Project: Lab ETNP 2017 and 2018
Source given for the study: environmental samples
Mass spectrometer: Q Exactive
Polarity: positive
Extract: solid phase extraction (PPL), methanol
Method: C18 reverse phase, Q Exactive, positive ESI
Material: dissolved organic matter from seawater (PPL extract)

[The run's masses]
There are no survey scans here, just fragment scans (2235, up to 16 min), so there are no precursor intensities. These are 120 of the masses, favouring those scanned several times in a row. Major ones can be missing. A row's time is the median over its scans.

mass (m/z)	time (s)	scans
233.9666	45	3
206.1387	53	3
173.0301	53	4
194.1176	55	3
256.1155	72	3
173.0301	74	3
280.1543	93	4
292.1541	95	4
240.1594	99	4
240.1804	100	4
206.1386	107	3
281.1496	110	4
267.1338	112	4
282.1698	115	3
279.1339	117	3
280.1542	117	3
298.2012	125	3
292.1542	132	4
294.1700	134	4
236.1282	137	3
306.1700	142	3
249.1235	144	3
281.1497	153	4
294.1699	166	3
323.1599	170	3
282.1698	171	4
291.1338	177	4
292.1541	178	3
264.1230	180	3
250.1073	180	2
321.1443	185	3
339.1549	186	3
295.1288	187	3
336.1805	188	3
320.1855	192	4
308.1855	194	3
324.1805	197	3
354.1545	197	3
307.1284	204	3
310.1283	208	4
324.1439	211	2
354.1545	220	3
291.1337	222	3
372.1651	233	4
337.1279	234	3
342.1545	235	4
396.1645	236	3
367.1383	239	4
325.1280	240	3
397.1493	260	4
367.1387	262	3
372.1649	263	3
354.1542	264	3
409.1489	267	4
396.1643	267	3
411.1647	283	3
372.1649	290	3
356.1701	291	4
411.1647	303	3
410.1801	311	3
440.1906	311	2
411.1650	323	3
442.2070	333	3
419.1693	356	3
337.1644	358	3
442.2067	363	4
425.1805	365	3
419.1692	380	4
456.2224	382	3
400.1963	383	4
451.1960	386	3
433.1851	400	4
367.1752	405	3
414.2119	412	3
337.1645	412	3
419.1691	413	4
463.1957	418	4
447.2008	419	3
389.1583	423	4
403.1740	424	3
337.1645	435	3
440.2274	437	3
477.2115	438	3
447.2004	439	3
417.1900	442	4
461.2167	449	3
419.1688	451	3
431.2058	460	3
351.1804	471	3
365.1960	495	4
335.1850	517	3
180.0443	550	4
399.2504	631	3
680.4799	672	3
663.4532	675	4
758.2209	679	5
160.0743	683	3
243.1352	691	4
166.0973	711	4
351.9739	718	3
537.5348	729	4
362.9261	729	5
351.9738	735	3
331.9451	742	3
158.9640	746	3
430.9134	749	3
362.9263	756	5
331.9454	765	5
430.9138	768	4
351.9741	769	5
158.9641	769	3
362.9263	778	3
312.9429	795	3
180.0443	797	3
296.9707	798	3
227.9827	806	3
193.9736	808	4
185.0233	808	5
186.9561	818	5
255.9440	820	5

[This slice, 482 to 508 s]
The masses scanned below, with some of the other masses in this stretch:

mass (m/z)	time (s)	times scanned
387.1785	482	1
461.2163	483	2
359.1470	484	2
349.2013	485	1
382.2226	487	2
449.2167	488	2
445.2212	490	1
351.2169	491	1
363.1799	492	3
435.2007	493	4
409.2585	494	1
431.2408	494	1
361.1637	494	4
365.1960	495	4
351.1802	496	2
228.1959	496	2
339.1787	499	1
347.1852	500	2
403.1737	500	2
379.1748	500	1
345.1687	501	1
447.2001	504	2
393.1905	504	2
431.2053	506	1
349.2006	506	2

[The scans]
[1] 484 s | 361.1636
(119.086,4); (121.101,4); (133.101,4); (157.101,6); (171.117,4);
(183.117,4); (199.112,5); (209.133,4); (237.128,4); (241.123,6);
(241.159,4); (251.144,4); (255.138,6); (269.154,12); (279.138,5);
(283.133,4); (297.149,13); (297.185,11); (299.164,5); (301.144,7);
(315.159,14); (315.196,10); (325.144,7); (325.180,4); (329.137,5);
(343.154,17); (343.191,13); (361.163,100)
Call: Ion formula C20H25O6+; adduct and structure open. (p = 1.00).
Annotated peaks: 361.163 = precursor | 343.154 = C20H23O5+ (loss of H2O) | 325.144 = C20H21O4+ (loss of 2 H2O) | 315.159 = C19H23O4+ (loss of CH2O2) | 301.144 = C18H21O4+ (loss of C2H4O2) | 299.164 = C19H23O3+ (loss of CH2O3) | 297.149 = C19H21O3+ (loss of CH2O2 + H2O) | 283.133 = C18H19O3+ (loss of C2H6O3) | 279.138 = C19H19O2+ | 269.154 = C18H21O2+ (loss of C2H4O4) | 255.138 = C17H19O2+ | 251.144 = C18H19O+ | 241.159 = C17H21O+ | 241.123 = C16H17O2+ | 237.128 = C17H17O+ | 209.133 = C16H17+ | 199.112 = C14H15O+ | 183.117 = C14H15+ | 171.117 = C13H15+ | 157.101 = C12H13+ | 133.101 = C10H13+ | 121.101 = C9H13+ | 119.086 = C9H11+

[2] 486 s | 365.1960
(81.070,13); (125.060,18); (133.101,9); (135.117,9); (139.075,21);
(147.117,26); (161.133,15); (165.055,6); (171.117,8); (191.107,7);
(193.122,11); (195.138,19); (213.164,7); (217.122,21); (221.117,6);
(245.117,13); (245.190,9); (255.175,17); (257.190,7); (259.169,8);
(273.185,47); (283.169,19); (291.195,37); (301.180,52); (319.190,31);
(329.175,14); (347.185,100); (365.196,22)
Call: Ion formula C20H29O6+; adduct and structure open. (p = 1.00).
Annotated peaks: 365.196 = precursor | 347.185 = C20H27O5+ (loss of H2O) | 329.175 = C20H25O4+ (loss of 2 H2O) | 319.190 = C19H27O4+ (loss of CH2O2) | 301.180 = C19H25O3+ (loss of CH2O2 + H2O) | 291.195 = C18H27O3+ (loss of C2H2O3) | 283.169 = C19H23O2+ | 273.185 = C18H25O2+ (loss of C2H4O4) | 259.169 = C17H23O2+ | 257.190 = C18H25O+ | 255.175 = C18H23O+ | 245.190 = C17H25O+ | 245.117 = C15H17O3+ | 221.117 = C13H17O3+ | 217.122 = C14H17O2+ | 213.164 = C16H21+ | 195.138 = C12H19O2+ | 193.122 = C12H17O2+ | 191.107 = C12H15O2+ | 171.117 = C13H15+ | 165.055 = C9H9O3+ | 161.133 = C12H17+ | 147.117 = C11H15+ | 139.075 = C8H11O2+ | 135.117 = C10H15+ | 133.101 = C10H13+ | 125.060 = C7H9O2+ | 81.070 = C6H9+

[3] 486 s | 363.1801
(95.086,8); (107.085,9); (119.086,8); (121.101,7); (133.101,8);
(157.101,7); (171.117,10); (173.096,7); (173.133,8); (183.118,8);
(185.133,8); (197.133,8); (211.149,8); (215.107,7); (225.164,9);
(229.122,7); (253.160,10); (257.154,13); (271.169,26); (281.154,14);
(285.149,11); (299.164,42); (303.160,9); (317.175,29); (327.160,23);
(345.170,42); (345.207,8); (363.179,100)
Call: C20H27O6+; most likely C20H26O6 as [M+H]+. No structure assigned. (p = 0.92).
Annotated peaks: 363.179 = precursor | 345.170 = C20H25O5+ (loss of H2O) | 327.160 = C20H23O4+ (loss of 2 H2O) | 317.175 = C19H25O4+ (loss of CH2O2) | 303.160 = C18H23O4+ (loss of C2H4O2) | 299.164 = C19H23O3+ (loss of CH2O2 + H2O) | 285.149 = C18H21O3+ (loss of C2H6O3) | 281.154 = C19H21O2+ | 271.169 = C18H23O2+ (loss of C2H4O4) | 257.154 = C17H21O2+ | 253.160 = C18H21O+ | 229.122 = C15H17O2+ | 225.164 = C17H21+ | 215.107 = C14H15O2+ | 211.149 = C16H19+ | 197.133 = C15H17+ | 185.133 = C14H17+ | 183.118 = C14H15+ | 173.133 = C13H17+ | 173.096 = C12H13O+ | 171.117 = C13H15+ | 157.101 = C12H13+ | 133.101 = C10H13+ | 121.101 = C9H13+ | 119.086 = C9H11+ | 107.085 = C8H11+ | 95.086 = C7H11+

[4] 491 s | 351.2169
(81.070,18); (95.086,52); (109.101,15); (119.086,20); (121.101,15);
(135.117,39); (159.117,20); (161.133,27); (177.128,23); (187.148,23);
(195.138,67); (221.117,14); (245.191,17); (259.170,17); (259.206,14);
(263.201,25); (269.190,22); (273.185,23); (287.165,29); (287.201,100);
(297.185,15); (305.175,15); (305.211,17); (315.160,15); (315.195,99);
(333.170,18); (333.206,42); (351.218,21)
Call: Ion formula C20H31O5+; adduct and structure open. (p = 1.00).
Annotated peaks: 351.218 = precursor | 333.206 = C20H29O4+ (loss of H2O) | 315.195 = C20H27O3+ (loss of 2 H2O) | 305.211 = C19H29O3+ (loss of CH2O2) | 305.175 = C18H25O4+ (loss of C2H6O) | 297.185 = C20H25O2+ (loss of 3 H2O) | 287.201 = C19H27O2+ (loss of CH2O2 + H2O) | 287.165 = C18H23O3+ | 273.185 = C18H25O2+ (loss of C2H6O3) | 269.190 = C19H25O+ | 263.201 = C17H27O2+ (loss of C3H4O3) | 259.206 = C18H27O+ (loss of C2H4O4) | 259.170 = C17H23O2+ (loss of C3H8O3) | 245.191 = C17H25O+ | 221.117 = C13H17O3+ | 195.138 = C12H19O2+ | 187.148 = C14H19+ | 177.128 = C12H17O+ | 161.133 = C12H17+ | 159.117 = C12H15+ | 135.117 = C10H15+ | 121.101 = C9H13+ | 119.086 = C9H11+ | 109.101 = C8H13+ | 95.086 = C7H11+ | 81.070 = C6H9+

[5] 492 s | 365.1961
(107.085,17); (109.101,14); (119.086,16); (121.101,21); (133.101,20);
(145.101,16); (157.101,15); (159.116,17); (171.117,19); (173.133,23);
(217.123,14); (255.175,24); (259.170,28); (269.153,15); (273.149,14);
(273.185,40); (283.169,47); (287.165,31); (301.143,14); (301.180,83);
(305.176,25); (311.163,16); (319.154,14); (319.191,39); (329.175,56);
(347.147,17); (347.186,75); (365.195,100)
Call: Ion formula C20H29O6+; adduct and structure open. (p = 1.00).
Annotated peaks: 365.195 = precursor | 347.186 = C20H27O5+ (loss of H2O) | 329.175 = C20H25O4+ (loss of 2 H2O) | 319.191 = C19H27O4+ (loss of CH2O2) | 319.154 = C18H23O5+ (loss of C2H6O) | 305.176 = C18H25O4+ (loss of C2H4O2) | 301.180 = C19H25O3+ (loss of CH2O2 + H2O) | 301.143 = C18H21O4+ | 287.165 = C18H23O3+ (loss of C2H6O3) | 283.169 = C19H23O2+ | 273.185 = C18H25O2+ (loss of C2H4O4) | 273.149 = C17H21O3+ (loss of C3H8O3) | 269.153 = C18H21O2+ | 259.170 = C17H23O2+ | 255.175 = C18H23O+ | 217.123 = C14H17O2+ | 173.133 = C13H17+ | 171.117 = C13H15+ | 159.116 = C12H15+ | 157.101 = C12H13+ | 145.101 = C11H13+ | 133.101 = C10H13+ | 121.101 = C9H13+ | 119.086 = C9H11+ | 109.101 = C8H13+ | 107.085 = C8H11+

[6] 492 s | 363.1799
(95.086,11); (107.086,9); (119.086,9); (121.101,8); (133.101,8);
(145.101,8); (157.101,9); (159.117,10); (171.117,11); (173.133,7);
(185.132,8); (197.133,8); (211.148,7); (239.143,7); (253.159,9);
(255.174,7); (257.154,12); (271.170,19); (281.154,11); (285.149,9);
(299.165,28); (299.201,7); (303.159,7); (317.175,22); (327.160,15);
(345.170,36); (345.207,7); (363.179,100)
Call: C20H27O6+; most likely C20H26O6 as [M+H]+. No structure assigned. (p = 0.91).
Annotated peaks: 363.179 = precursor | 345.170 = C20H25O5+ (loss of H2O) | 327.160 = C20H23O4+ (loss of 2 H2O) | 317.175 = C19H25O4+ (loss of CH2O2) | 303.159 = C18H23O4+ (loss of C2H4O2) | 299.165 = C19H23O3+ (loss of CH2O2 + H2O) | 285.149 = C18H21O3+ (loss of C2H6O3) | 281.154 = C19H21O2+ | 271.170 = C18H23O2+ (loss of C2H4O4) | 257.154 = C17H21O2+ | 255.174 = C18H23O+ | 253.159 = C18H21O+ | 239.143 = C17H19O+ | 211.148 = C16H19+ | 197.133 = C15H17+ | 185.132 = C14H17+ | 173.133 = C13H17+ | 171.117 = C13H15+ | 159.117 = C12H15+ | 157.101 = C12H13+ | 145.101 = C11H13+ | 133.101 = C10H13+ | 121.101 = C9H13+ | 119.086 = C9H11+ | 107.086 = C8H11+ | 95.086 = C7H11+

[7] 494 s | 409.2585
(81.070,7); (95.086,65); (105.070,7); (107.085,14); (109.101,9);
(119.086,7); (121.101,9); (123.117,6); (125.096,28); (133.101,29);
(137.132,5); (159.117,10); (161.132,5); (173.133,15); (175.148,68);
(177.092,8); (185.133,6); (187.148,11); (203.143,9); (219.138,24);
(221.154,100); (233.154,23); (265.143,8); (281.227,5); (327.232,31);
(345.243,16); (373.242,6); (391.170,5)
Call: Ion formula C23H37O6+; adduct and structure open. (p = 0.98).
Annotated peaks: 345.243 = C22H33O3+ (loss of CH2O2 + H2O) | 327.232 = C22H31O2+ | 281.227 = C21H29+ | 265.143 = C15H21O4+ | 233.154 = C15H21O2+ | 221.154 = C14H21O2+ | 219.138 = C14H19O2+ | 203.143 = C14H19O+ | 187.148 = C14H19+ | 185.133 = C14H17+ | 177.092 = C11H13O2+ | 175.148 = C13H19+ | 173.133 = C13H17+ | 161.132 = C12H17+ | 159.117 = C12H15+ | 137.132 = C10H17+ | 133.101 = C10H13+ | 125.096 = C8H13O+ | 123.117 = C9H15+ | 121.101 = C9H13+ | 119.086 = C9H11+ | 109.101 = C8H13+ | 107.085 = C8H11+ | 105.070 = C8H9+ | 95.086 = C7H11+ | 81.070 = C6H9+

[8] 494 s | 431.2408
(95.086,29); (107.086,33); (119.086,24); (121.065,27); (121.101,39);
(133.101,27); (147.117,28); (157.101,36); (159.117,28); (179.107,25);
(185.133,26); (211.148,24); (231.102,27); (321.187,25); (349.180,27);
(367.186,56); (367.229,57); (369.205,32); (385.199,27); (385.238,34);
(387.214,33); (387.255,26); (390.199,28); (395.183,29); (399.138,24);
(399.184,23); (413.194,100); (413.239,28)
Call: Mass differences fit C2H6O to 385.199. By mass alone: 159.117 C12H15+, 157.101 C12H13+, 133.101 C10H13+, 121.101 C9H13+, 121.065 C8H9O+, 119.086 C9H11+, 107.086 C8H11+, 95.086 C7H11+.

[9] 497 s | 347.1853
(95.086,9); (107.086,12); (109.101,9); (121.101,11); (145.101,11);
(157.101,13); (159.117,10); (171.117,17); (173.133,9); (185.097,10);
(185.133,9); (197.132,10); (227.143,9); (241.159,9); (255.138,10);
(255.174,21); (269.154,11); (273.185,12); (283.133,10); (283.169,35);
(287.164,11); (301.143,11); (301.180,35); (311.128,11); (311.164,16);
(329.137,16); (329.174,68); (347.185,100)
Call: Ion formula C20H27O5+; adduct and structure open. (p = 1.00).
Annotated peaks: 347.185 = precursor | 329.174 = C20H25O4+ (loss of H2O) | 311.164 = C20H23O3+ (loss of 2 H2O) | 301.180 = C19H25O3+ (loss of CH2O2) | 301.143 = C18H21O4+ (loss of C2H6O) | 287.164 = C18H23O3+ (loss of C2H4O2) | 283.169 = C19H23O2+ (loss of CH2O2 + H2O) | 283.133 = C18H19O3+ | 273.185 = C18H25O2+ (loss of C2H2O3) | 269.154 = C18H21O2+ (loss of C2H6O3) | 255.174 = C18H23O+ (loss of C2H4O4) | 255.138 = C17H19O2+ (loss of C3H8O3) | 241.159 = C17H21O+ | 227.143 = C16H19O+ | 197.132 = C15H17+ | 185.133 = C14H17+ | 185.097 = C13H13O+ | 173.133 = C13H17+ | 171.117 = C13H15+ | 159.117 = C12H15+ | 157.101 = C12H13+ | 145.101 = C11H13+ | 121.101 = C9H13+ | 109.101 = C8H13+ | 107.086 = C8H11+ | 95.086 = C7H11+

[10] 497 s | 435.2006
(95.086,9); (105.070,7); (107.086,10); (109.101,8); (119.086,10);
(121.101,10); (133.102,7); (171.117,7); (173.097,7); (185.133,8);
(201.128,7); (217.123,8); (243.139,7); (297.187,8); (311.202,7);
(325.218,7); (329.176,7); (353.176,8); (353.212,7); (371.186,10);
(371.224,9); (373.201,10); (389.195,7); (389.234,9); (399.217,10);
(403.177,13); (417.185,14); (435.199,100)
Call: Tentative composition C23H31O8+. (p = 0.80).
Annotated peaks: 435.199 = precursor | 389.195 = C22H29O6+ (loss of CH2O2) | 373.201 = C22H29O5+ (loss of CH2O3) | 371.186 = C22H27O5+ (loss of CH2O2 + H2O) | 329.176 = C20H25O4+ | 217.123 = C14H17O2+ | 201.128 = C14H17O+ | 185.133 = C14H17+ | 173.097 = C12H13O+ | 171.117 = C13H15+ | 133.102 = C10H13+ | 121.101 = C9H13+ | 119.086 = C9H11+ | 109.101 = C8H13+ | 107.086 = C8H11+ | 105.070 = C8H9+ | 95.086 = C7H11+

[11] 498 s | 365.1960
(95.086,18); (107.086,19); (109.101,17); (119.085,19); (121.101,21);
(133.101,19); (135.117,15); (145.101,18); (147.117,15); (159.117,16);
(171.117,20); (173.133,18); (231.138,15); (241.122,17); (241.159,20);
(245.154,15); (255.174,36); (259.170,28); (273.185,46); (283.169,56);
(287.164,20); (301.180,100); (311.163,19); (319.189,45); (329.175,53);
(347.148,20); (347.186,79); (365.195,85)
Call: C20H29O6+; most likely C20H28O6 as [M+H]+. No structure assigned. (p = 0.95).
Annotated peaks: 365.195 = precursor | 347.186 = C20H27O5+ (loss of H2O) | 329.175 = C20H25O4+ (loss of 2 H2O) | 311.163 = C20H23O3+ (loss of 3 H2O) | 301.180 = C19H25O3+ (loss of CH2O2 + H2O) | 287.164 = C18H23O3+ (loss of C2H6O3) | 283.169 = C19H23O2+ | 273.185 = C18H25O2+ (loss of C2H4O4) | 259.170 = C17H23O2+ | 255.174 = C18H23O+ | 245.154 = C16H21O2+ | 241.159 = C17H21O+ | 231.138 = C15H19O2+ | 173.133 = C13H17+ | 171.117 = C13H15+ | 159.117 = C12H15+ | 147.117 = C11H15+ | 145.101 = C11H13+ | 135.117 = C10H15+ | 133.101 = C10H13+ | 121.101 = C9H13+ | 119.085 = C9H11+ | 109.101 = C8H13+ | 107.086 = C8H11+ | 95.086 = C7H11+

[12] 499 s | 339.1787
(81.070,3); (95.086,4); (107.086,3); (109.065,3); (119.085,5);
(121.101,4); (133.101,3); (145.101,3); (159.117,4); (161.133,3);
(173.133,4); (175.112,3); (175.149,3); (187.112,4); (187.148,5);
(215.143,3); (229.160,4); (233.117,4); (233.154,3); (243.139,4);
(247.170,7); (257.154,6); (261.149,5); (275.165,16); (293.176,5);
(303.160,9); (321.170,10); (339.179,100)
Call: C18H27O6+; most likely C18H26O6 as [M+H]+. No structure assigned. (p = 0.92).
Annotated peaks: 339.179 = precursor | 321.170 = C18H25O5+ (loss of H2O) | 303.160 = C18H23O4+ (loss of 2 H2O) | 275.165 = C17H23O3+ (loss of CH2O2 + H2O) | 261.149 = C16H21O3+ (loss of C2H6O3) | 257.154 = C17H21O2+ | 247.170 = C16H23O2+ (loss of C2H4O4) | 243.139 = C16H19O2+ | 233.154 = C15H21O2+ | 233.117 = C14H17O3+ | 229.160 = C16H21O+ | 215.143 = C15H19O+ | 187.148 = C14H19+ | 187.112 = C13H15O+ | 175.149 = C13H19+ | 175.112 = C12H15O+ | 173.133 = C13H17+ | 161.133 = C12H17+ | 159.117 = C12H15+ | 145.101 = C11H13+ | 133.101 = C10H13+ | 121.101 = C9H13+ | 119.085 = C9H11+ | 109.065 = C7H9O+ | 107.086 = C8H11+ | 95.086 = C7H11+ | 81.070 = C6H9+

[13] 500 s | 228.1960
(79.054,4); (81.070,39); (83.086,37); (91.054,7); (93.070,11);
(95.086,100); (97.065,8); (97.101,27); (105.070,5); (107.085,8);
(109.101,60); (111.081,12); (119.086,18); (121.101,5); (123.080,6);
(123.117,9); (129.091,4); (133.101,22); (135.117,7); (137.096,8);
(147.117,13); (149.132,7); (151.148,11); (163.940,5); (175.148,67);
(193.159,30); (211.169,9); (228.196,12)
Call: Ion formula C13H26NO2+; adduct and structure open. (p = 1.00). Likely class: Fatty Acyls.
Annotated peaks: 228.196 = precursor | 211.169 = C13H23O2+ (loss of NH3) | 193.159 = C13H21O+ (loss of H2O + NH3) | 175.148 = C13H19+ (loss of 2 H2O + NH3) | 151.148 = C11H19+ (loss of C2H7NO2) | 149.132 = C11H17+ | 147.117 = C11H15+ | 135.117 = C10H15+ | 133.101 = C10H13+ | 123.117 = C9H15+ | 123.080 = C8H11O+ | 121.101 = C9H13+ | 119.086 = C9H11+ | 111.081 = C7H11O+ | 109.101 = C8H13+ | 107.085 = C8H11+ | 105.070 = C8H9+ | 97.101 = C7H13+ | 97.065 = C6H9O+ | 95.086 = C7H11+ | 93.070 = C7H9+ | 91.054 = C7H7+ | 83.086 = C6H11+ | 81.070 = C6H9+ | 79.054 = C6H7+

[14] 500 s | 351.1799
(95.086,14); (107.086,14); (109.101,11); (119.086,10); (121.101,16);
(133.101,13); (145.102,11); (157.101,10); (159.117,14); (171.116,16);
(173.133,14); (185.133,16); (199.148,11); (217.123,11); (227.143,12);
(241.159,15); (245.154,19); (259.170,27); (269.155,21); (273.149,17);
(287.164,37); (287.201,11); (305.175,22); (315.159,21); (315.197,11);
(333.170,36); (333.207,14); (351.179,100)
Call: C19H27O6+; most likely C19H26O6 as [M+H]+. No structure assigned. (p = 0.90).
Annotated peaks: 351.179 = precursor | 333.170 = C19H25O5+ (loss of H2O) | 315.159 = C19H23O4+ (loss of 2 H2O) | 305.175 = C18H25O4+ (loss of CH2O2) | 287.164 = C18H23O3+ (loss of CH2O2 + H2O) | 273.149 = C17H21O3+ (loss of C2H6O3) | 259.170 = C17H23O2+ (loss of C2H4O4) | 245.154 = C16H21O2+ | 241.159 = C17H21O+ | 227.143 = C16H19O+ | 217.123 = C14H17O2+ | 199.148 = C15H19+ | 185.133 = C14H17+ | 173.133 = C13H17+ | 171.116 = C13H15+ | 159.117 = C12H15+ | 157.101 = C12H13+ | 145.102 = C11H13+ | 133.101 = C10H13+ | 121.101 = C9H13+ | 119.086 = C9H11+ | 109.101 = C8H13+ | 107.086 = C8H11+ | 95.086 = C7H11+

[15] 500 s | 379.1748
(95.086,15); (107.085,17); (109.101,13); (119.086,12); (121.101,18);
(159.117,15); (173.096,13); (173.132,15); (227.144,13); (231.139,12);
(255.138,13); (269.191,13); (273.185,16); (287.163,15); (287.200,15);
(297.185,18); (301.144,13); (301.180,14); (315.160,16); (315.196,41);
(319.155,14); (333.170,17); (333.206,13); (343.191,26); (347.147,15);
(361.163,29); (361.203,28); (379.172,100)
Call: Mass differences fit CH2O2 to 333.170, C2H4O2 to 319.155, CH2O2 + H2O to 315.160. By mass alone: 173.132 C13H17+, 159.117 C12H15+, 121.101 C9H13+, 119.086 C9H11+, 109.101 C8H13+, 107.085 C8H11+, 95.086 C7H11+.

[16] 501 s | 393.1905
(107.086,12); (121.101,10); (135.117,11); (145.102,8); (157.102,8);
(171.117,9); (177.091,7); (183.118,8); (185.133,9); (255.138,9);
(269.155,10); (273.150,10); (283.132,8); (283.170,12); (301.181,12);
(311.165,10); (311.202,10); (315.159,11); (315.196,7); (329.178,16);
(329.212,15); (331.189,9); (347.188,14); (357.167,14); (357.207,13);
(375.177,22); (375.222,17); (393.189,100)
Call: Ion formula C21H29O7+; adduct and structure open. (p = 0.92).
Annotated peaks: 393.189 = precursor | 315.196 = C20H27O3+ (loss of CH2O4) | 315.159 = C19H23O4+ (loss of C2H6O3) | 311.165 = C20H23O3+ | 283.132 = C18H19O3+ | 269.155 = C18H21O2+ | 255.138 = C17H19O2+ | 185.133 = C14H17+ | 183.118 = C14H15+ | 177.091 = C11H13O2+ | 171.117 = C13H15+ | 157.102 = C12H13+ | 145.102 = C11H13+ | 135.117 = C10H15+ | 121.101 = C9H13+ | 107.086 = C8H11+

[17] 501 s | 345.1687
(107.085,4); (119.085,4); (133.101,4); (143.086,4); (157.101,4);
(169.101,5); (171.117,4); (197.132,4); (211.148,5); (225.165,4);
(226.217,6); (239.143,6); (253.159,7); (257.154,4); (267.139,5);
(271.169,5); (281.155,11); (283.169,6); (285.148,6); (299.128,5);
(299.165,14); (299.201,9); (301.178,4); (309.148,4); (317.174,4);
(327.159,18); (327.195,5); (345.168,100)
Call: Ion formula C20H25O5+; adduct and structure open. (p = 1.00).
Annotated peaks: 345.168 = precursor | 327.159 = C20H23O4+ (loss of H2O) | 317.174 = C19H25O4+ (loss of CO) | 309.148 = C20H21O3+ (loss of 2 H2O) | 299.165 = C19H23O3+ (loss of CH2O2) | 299.128 = C18H19O4+ (loss of C2H6O) | 285.148 = C18H21O3+ (loss of C2H4O2) | 283.169 = C19H23O2+ (loss of CH2O3) | 281.155 = C19H21O2+ (loss of CH2O2 + H2O) | 271.169 = C18H23O2+ (loss of C2H2O3) | 267.139 = C18H19O2+ (loss of C2H6O3) | 257.154 = C17H21O2+ (loss of C3H4O3) | 253.159 = C18H21O+ (loss of C2H4O4) | 239.143 = C17H19O+ | 211.148 = C16H19+ | 197.132 = C15H17+ | 171.117 = C13H15+ | 169.101 = C13H13+ | 157.101 = C12H13+ | 143.086 = C11H11+ | 133.101 = C10H13+ | 119.085 = C9H11+ | 107.085 = C8H11+

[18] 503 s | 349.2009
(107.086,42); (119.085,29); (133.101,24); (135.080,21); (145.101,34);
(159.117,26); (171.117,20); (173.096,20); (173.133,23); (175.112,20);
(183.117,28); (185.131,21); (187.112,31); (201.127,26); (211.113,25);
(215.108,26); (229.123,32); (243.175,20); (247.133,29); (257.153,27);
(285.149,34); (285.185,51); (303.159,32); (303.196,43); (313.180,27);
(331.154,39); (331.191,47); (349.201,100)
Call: Ion formula C20H29O5+; adduct and structure open. (p = 1.00).
Annotated peaks: 349.201 = precursor | 331.191 = C20H27O4+ (loss of H2O) | 313.180 = C20H25O3+ (loss of 2 H2O) | 303.196 = C19H27O3+ (loss of CH2O2) | 303.159 = C18H23O4+ (loss of C2H6O) | 285.185 = C19H25O2+ (loss of CH2O2 + H2O) | 285.149 = C18H21O3+ | 257.153 = C17H21O2+ (loss of C3H8O3) | 247.133 = C15H19O3+ | 243.175 = C17H23O+ | 229.123 = C15H17O2+ | 201.127 = C14H17O+ | 187.112 = C13H15O+ | 183.117 = C14H15+ | 175.112 = C12H15O+ | 173.133 = C13H17+ | 173.096 = C12H13O+ | 171.117 = C13H15+ | 159.117 = C12H15+ | 145.101 = C11H13+ | 135.080 = C9H11O+ | 133.101 = C10H13+ | 119.085 = C9H11+ | 107.086 = C8H11+

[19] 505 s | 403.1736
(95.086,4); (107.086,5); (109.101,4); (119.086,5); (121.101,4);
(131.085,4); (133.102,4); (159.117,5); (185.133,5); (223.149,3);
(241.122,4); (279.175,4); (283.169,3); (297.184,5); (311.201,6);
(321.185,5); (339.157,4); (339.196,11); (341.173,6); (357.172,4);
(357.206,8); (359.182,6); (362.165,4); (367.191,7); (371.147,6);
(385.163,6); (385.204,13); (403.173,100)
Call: Mass differences fit H2O to 385.163, CH4O to 371.147, CH2O2 + H2O to 339.157, C6H10O5 to 241.122. By mass alone: 159.117 C12H15+, 133.102 C10H13+, 131.085 C10H11+, 121.101 C9H13+, 119.086 C9H11+, 109.101 C8H13+, 107.086 C8H11+, 95.086 C7H11+.

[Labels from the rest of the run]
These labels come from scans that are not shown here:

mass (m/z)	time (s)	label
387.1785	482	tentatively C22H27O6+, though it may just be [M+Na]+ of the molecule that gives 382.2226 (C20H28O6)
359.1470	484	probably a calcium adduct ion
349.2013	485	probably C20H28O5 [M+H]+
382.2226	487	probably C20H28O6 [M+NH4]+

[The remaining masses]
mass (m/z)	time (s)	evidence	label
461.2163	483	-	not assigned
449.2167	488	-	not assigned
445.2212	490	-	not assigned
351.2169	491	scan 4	C20H31O5+
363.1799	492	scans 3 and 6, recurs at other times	probably C20H26O6 [M+H]+ (perhaps background, or a peak's tail)
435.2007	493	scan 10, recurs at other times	tentatively C23H31O8+ (perhaps background, or a peak's tail)
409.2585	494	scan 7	C23H37O6+
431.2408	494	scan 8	not assigned
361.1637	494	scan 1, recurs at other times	C20H25O6+ (perhaps background, or a peak's tail)
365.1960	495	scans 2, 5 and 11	probably C20H28O6 [M+H]+
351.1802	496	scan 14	probably C19H26O6 [M+H]+
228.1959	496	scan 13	C13H26NO2+
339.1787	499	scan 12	probably C18H26O6 [M+H]+
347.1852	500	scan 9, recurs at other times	C20H27O5+ (perhaps background, or a peak's tail)
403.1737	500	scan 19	not assigned
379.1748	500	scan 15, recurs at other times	not assigned (perhaps background, or a peak's tail)
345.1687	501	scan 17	C20H25O5+
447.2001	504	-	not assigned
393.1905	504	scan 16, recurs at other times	C21H29O7+ (perhaps background, or a peak's tail)
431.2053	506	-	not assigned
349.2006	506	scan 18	C20H29O5+